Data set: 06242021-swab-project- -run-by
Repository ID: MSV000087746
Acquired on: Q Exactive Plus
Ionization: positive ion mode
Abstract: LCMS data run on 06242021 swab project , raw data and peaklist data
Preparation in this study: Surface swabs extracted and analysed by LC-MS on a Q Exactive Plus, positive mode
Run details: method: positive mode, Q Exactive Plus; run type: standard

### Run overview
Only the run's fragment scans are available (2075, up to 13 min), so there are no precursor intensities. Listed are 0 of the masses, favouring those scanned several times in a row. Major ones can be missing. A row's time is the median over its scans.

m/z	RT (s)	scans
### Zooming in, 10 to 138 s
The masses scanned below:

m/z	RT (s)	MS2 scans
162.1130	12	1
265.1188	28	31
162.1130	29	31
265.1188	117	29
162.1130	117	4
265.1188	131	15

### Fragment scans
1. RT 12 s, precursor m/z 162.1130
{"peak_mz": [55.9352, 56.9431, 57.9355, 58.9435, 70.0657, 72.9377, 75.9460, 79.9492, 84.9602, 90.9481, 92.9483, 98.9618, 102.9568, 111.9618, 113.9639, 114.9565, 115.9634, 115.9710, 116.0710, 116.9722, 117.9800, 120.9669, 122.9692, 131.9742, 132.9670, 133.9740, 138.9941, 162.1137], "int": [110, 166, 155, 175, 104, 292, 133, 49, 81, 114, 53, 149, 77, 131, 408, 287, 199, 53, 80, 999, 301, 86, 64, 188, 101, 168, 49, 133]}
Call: The ion is C7H16NO3+. This scan alone may not settle the call. Much of the strong signal is not assigned to this ion.

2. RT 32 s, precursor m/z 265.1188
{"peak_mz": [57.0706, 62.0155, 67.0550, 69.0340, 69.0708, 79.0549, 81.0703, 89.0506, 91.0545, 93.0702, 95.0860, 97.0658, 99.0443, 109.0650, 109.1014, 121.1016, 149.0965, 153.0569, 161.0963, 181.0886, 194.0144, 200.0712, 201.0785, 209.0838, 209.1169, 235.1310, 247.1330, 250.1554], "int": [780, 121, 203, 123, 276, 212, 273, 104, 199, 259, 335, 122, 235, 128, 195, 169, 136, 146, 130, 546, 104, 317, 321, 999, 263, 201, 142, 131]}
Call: The ion is C13H17N2O4+. This scan alone may not settle the call.
Assigned peaks:
- 209.1169: C12H17O3+
- 201.0785: C12H11NO2+•
- 200.0712: C12H10NO2+
- 161.0963: C11H13O+
- 153.0569: C11H7N+•
- 149.0965: C10H13O+
- 121.1016: C9H13+
- 109.1014: C8H13+
- 109.0650: C7H9O+
- 99.0443: C5H7O2+
- 97.0658: C6H9O+
- 95.0860: C7H11+
- 93.0702: C7H9+
- 91.0545: C7H7+
- 81.0703: C6H9+
- 79.0549: C6H7+
- 69.0708: C5H9+
- 69.0340: C4H5O+
- 67.0550: C5H7+
- 57.0706: C4H9+

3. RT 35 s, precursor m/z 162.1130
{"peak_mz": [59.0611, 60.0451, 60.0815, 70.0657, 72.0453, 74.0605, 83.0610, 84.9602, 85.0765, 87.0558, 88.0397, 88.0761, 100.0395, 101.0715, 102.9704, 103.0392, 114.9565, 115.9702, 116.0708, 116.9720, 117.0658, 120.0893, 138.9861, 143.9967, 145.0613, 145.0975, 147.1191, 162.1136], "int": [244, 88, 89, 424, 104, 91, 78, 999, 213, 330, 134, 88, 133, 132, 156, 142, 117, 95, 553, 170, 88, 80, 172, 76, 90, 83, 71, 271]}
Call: The ion is C7H16NO3+.

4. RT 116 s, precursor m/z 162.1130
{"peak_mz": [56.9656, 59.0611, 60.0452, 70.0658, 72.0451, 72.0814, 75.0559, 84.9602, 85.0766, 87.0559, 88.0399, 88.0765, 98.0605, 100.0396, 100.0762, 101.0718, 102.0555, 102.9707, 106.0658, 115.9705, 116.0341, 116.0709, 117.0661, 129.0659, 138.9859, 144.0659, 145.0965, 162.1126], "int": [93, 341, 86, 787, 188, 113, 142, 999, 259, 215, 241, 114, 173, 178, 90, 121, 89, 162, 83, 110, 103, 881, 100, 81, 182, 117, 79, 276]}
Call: The ion is C7H16NO3+.

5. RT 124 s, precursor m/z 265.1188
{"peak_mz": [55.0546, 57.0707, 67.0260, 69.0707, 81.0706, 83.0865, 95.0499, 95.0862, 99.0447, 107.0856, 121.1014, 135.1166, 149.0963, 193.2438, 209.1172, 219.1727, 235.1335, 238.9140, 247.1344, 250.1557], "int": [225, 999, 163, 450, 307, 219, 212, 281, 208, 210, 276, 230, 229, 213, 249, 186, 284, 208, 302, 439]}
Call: The ion is C13H17N2O4+.
Assigned peaks:
- 209.1172: C12H17O3+
- 149.0963: C10H13O+
- 135.1166: C10H15+
- 121.1014: C9H13+
- 107.0856: C8H11+
- 99.0447: C5H7O2+
- 95.0862: C7H11+
- 95.0499: C6H7O+
- 83.0865: C6H11+
- 81.0706: C6H9+
- 69.0707: C5H9+
- 57.0707: C4H9+
- 55.0546: C4H7+

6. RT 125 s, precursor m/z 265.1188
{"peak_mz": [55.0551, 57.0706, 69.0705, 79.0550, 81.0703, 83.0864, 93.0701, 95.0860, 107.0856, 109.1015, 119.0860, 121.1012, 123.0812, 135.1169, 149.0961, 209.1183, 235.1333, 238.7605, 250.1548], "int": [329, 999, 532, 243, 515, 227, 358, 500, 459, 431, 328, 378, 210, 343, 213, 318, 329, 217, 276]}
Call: The ion is C13H17N2O4+.
Assigned peaks:
- 209.1183: C12H17O3+
- 149.0961: C10H13O+
- 135.1169: C10H15+
- 123.0812: C8H11O+
- 121.1012: C9H13+
- 119.0860: C9H11+
- 109.1015: C8H13+
- 107.0856: C8H11+
- 95.0860: C7H11+
- 93.0701: C7H9+
- 83.0864: C6H11+
- 81.0703: C6H9+
- 79.0550: C6H7+
- 69.0705: C5H9+
- 57.0706: C4H9+
- 55.0551: C4H7+

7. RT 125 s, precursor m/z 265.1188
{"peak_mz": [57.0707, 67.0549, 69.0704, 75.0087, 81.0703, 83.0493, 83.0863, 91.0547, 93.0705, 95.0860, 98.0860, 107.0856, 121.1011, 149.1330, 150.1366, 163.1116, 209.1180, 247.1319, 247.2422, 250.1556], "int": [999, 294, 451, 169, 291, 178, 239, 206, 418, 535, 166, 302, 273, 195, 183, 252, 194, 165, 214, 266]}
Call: The ion is C13H17N2O4+.
Assigned peaks:
- 209.1180: C12H17O3+
- 163.1116: C11H15O+
- 149.1330: C11H17+
- 121.1011: C9H13+
- 107.0856: C8H11+
- 95.0860: C7H11+
- 93.0705: C7H9+
- 91.0547: C7H7+
- 83.0863: C6H11+
- 83.0493: C5H7O+
- 81.0703: C6H9+
- 69.0704: C5H9+
- 67.0549: C5H7+
- 57.0707: C4H9+

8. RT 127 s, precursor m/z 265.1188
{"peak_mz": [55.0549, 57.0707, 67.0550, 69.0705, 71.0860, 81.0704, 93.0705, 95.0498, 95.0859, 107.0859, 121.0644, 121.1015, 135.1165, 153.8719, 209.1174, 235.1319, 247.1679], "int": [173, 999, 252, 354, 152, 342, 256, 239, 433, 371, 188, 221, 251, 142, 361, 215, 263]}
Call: The ion is C13H17N2O4+.
Assigned peaks:
- 209.1174: C12H17O3+
- 135.1165: C10H15+
- 121.1015: C9H13+
- 121.0644: C8H9O+
- 107.0859: C8H11+
- 95.0859: C7H11+
- 95.0498: C6H7O+
- 93.0705: C7H9+
- 81.0704: C6H9+
- 71.0860: C5H11+
- 69.0705: C5H9+
- 67.0550: C5H7+
- 57.0707: C4H9+
- 55.0549: C4H7+

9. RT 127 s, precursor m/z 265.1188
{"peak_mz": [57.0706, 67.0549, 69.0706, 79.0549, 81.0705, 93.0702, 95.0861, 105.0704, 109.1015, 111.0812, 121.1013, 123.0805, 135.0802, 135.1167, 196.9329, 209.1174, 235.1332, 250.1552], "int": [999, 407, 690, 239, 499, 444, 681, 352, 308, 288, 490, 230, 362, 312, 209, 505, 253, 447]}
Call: The ion is C13H17N2O4+.
Assigned peaks:
- 209.1174: C12H17O3+
- 135.1167: C10H15+
- 135.0802: C9H11O+
- 123.0805: C8H11O+
- 121.1013: C9H13+
- 111.0812: C7H11O+
- 109.1015: C8H13+
- 105.0704: C8H9+
- 95.0861: C7H11+
- 93.0702: C7H9+
- 81.0705: C6H9+
- 79.0549: C6H7+
- 69.0706: C5H9+
- 67.0549: C5H7+
- 57.0706: C4H9+

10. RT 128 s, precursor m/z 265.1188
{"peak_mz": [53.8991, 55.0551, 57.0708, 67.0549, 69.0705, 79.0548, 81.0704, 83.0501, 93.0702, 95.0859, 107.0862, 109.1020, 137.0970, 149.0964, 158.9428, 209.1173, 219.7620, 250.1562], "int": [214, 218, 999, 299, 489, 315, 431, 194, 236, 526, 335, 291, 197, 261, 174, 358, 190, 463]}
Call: The ion is C13H17N2O4+.
Assigned peaks:
- 209.1173: C12H17O3+
- 149.0964: C10H13O+
- 137.0970: C9H13O+
- 109.1020: C8H13+
- 107.0862: C8H11+
- 95.0859: C7H11+
- 93.0702: C7H9+
- 83.0501: C5H7O+
- 81.0704: C6H9+
- 79.0548: C6H7+
- 69.0705: C5H9+
- 67.0549: C5H7+
- 57.0708: C4H9+
- 55.0551: C4H7+

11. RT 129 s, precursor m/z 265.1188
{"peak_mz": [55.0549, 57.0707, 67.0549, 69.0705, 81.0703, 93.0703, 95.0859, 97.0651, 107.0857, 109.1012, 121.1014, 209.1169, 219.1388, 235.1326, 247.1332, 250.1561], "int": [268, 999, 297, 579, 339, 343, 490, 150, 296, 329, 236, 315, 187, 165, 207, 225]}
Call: The ion is C13H17N2O4+.
Assigned peaks:
- 209.1169: C12H17O3+
- 121.1014: C9H13+
- 109.1012: C8H13+
- 107.0857: C8H11+
- 97.0651: C6H9O+
- 95.0859: C7H11+
- 93.0703: C7H9+
- 81.0703: C6H9+
- 69.0705: C5H9+
- 67.0549: C5H7+
- 57.0707: C4H9+
- 55.0549: C4H7+

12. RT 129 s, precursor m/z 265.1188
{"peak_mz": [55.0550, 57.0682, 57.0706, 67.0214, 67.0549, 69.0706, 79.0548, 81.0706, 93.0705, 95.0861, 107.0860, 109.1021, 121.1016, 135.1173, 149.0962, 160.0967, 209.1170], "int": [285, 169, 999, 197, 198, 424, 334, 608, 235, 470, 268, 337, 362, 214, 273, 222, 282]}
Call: The ion is C13H17N2O4+.
Assigned peaks:
- 209.1170: C12H17O3+
- 160.0967: C7H14NO3+
- 149.0962: C10H13O+
- 135.1173: C10H15+
- 121.1016: C9H13+
- 109.1021: C8H13+
- 107.0860: C8H11+
- 95.0861: C7H11+
- 93.0705: C7H9+
- 81.0706: C6H9+
- 79.0548: C6H7+
- 69.0706: C5H9+
- 67.0549: C5H7+
- 57.0706: C4H9+
- 55.0550: C4H7+

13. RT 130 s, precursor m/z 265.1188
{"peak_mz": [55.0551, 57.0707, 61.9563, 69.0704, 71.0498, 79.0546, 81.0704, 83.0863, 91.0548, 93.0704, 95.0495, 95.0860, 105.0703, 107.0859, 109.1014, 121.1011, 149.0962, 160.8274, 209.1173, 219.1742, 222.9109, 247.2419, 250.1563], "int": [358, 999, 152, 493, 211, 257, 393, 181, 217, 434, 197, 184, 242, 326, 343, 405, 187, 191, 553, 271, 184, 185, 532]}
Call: The ion is C13H17N2O4+.
Assigned peaks:
- 209.1173: C12H17O3+
- 149.0962: C10H13O+
- 121.1011: C9H13+
- 109.1014: C8H13+
- 107.0859: C8H11+
- 105.0703: C8H9+
- 95.0860: C7H11+
- 95.0495: C6H7O+
- 93.0704: C7H9+
- 91.0548: C7H7+
- 83.0863: C6H11+
- 81.0704: C6H9+
- 79.0546: C6H7+
- 71.0498: C4H7O+
- 69.0704: C5H9+
- 57.0707: C4H9+
- 55.0551: C4H7+

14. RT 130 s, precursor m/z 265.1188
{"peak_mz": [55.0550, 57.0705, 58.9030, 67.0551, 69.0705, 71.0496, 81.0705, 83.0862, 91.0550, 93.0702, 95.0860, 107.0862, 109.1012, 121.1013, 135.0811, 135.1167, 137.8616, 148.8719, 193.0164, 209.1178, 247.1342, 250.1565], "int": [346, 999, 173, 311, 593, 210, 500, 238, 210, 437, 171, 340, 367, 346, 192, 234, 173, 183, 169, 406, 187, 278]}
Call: The ion is C13H17N2O4+.
Assigned peaks:
- 209.1178: C12H17O3+
- 135.1167: C10H15+
- 135.0811: C9H11O+
- 121.1013: C9H13+
- 109.1012: C8H13+
- 107.0862: C8H11+
- 95.0860: C7H11+
- 93.0702: C7H9+
- 91.0550: C7H7+
- 83.0862: C6H11+
- 81.0705: C6H9+
- 71.0496: C4H7O+
- 69.0705: C5H9+
- 67.0551: C5H7+
- 57.0705: C4H9+
- 55.0550: C4H7+

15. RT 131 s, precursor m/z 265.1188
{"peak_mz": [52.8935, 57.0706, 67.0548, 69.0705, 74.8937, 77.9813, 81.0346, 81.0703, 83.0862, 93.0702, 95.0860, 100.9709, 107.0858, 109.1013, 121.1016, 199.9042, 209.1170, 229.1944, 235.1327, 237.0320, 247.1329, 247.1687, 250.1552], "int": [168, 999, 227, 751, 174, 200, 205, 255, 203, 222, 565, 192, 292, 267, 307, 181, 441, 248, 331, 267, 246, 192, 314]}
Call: The ion is C13H17N2O4+.
Assigned peaks:
- 209.1170: C12H17O3+
- 121.1016: C9H13+
- 109.1013: C8H13+
- 107.0858: C8H11+
- 95.0860: C7H11+
- 93.0702: C7H9+
- 83.0862: C6H11+
- 81.0703: C6H9+
- 69.0705: C5H9+
- 67.0548: C5H7+
- 57.0706: C4H9+

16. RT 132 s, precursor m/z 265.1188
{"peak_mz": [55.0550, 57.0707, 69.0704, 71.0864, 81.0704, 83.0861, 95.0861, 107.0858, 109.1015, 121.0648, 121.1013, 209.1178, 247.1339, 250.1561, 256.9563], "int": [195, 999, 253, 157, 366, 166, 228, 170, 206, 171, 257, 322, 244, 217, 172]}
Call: The ion is C13H17N2O4+.
Assigned peaks:
- 209.1178: C12H17O3+
- 121.1013: C9H13+
- 121.0648: C8H9O+
- 109.1015: C8H13+
- 107.0858: C8H11+
- 95.0861: C7H11+
- 83.0861: C6H11+
- 81.0704: C6H9+
- 71.0864: C5H11+
- 69.0704: C5H9+
- 57.0707: C4H9+
- 55.0550: C4H7+

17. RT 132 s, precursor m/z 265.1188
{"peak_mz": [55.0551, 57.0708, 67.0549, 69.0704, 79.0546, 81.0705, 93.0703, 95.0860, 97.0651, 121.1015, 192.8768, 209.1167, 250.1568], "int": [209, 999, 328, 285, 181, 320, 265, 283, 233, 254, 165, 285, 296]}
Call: The ion is C13H17N2O4+.
Assigned peaks:
- 209.1167: C12H17O3+
- 121.1015: C9H13+
- 97.0651: C6H9O+
- 95.0860: C7H11+
- 93.0703: C7H9+
- 81.0705: C6H9+
- 79.0546: C6H7+
- 69.0704: C5H9+
- 67.0549: C5H7+
- 57.0708: C4H9+
- 55.0551: C4H7+

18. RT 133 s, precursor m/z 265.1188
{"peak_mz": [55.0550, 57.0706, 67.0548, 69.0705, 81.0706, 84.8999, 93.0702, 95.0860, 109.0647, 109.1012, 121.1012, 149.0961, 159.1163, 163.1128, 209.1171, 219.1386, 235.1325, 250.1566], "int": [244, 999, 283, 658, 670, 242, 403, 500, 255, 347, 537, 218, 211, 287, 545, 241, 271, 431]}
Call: The ion is C13H17N2O4+.
Assigned peaks:
- 209.1171: C12H17O3+
- 163.1128: C11H15O+
- 159.1163: C12H15+
- 149.0961: C10H13O+
- 121.1012: C9H13+
- 109.1012: C8H13+
- 109.0647: C7H9O+
- 95.0860: C7H11+
- 93.0702: C7H9+
- 81.0706: C6H9+
- 69.0705: C5H9+
- 67.0548: C5H7+
- 57.0706: C4H9+
- 55.0550: C4H7+

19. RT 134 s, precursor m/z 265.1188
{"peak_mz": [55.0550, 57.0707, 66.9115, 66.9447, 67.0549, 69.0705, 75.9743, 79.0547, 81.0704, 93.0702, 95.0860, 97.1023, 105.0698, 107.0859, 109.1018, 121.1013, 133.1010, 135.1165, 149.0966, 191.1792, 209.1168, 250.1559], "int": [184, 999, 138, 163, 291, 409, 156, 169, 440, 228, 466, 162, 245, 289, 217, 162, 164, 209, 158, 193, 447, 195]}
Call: The ion is C13H17N2O4+.
Assigned peaks:
- 209.1168: C12H17O3+
- 149.0966: C10H13O+
- 135.1165: C10H15+
- 133.1010: C10H13+
- 121.1013: C9H13+
- 109.1018: C8H13+
- 107.0859: C8H11+
- 105.0698: C8H9+
- 95.0860: C7H11+
- 93.0702: C7H9+
- 81.0704: C6H9+
- 79.0547: C6H7+
- 69.0705: C5H9+
- 67.0549: C5H7+
- 57.0707: C4H9+
- 55.0550: C4H7+

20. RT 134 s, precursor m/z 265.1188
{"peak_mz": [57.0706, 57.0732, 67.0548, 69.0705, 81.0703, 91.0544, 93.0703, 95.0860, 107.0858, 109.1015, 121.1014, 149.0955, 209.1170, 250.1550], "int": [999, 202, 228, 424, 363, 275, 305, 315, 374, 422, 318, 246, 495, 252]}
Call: The ion is C13H17N2O4+.
Assigned peaks:
- 209.1170: C12H17O3+
- 149.0955: C10H13O+
- 121.1014: C9H13+
- 109.1015: C8H13+
- 107.0858: C8H11+
- 95.0860: C7H11+
- 93.0703: C7H9+
- 91.0544: C7H7+
- 81.0703: C6H9+
- 69.0705: C5H9+
- 67.0548: C5H7+
- 57.0706: C4H9+

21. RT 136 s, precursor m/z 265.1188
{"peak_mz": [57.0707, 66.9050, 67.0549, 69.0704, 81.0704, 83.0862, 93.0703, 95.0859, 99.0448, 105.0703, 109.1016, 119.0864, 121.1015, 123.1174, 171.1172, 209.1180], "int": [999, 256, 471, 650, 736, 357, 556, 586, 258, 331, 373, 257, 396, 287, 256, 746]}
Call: The ion is C13H17N2O4+.
Assigned peaks:
- 209.1180: C12H17O3+
- 123.1174: C9H15+
- 121.1015: C9H13+
- 119.0864: C9H11+
- 109.1016: C8H13+
- 105.0703: C8H9+
- 99.0448: C5H7O2+
- 95.0859: C7H11+
- 93.0703: C7H9+
- 83.0862: C6H11+
- 81.0704: C6H9+
- 69.0704: C5H9+
- 67.0549: C5H7+
- 57.0707: C4H9+

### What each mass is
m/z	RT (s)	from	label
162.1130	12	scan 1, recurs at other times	probably C7H16NO3+ (the spectrum may be mixed) (perhaps background, or a peak's tail)
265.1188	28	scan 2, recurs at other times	probably C13H17N2O4+ (perhaps background, or a peak's tail)
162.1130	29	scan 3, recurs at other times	probably C7H16NO3+ (perhaps background, or a peak's tail)
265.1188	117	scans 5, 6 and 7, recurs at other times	C13H17N2O4+ (perhaps background, or a peak's tail)
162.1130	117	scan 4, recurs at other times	probably C7H16NO3+ (perhaps background, or a peak's tail)
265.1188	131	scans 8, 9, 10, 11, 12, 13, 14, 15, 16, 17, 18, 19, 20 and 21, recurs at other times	C13H17N2O4+ (perhaps background, or a peak's tail)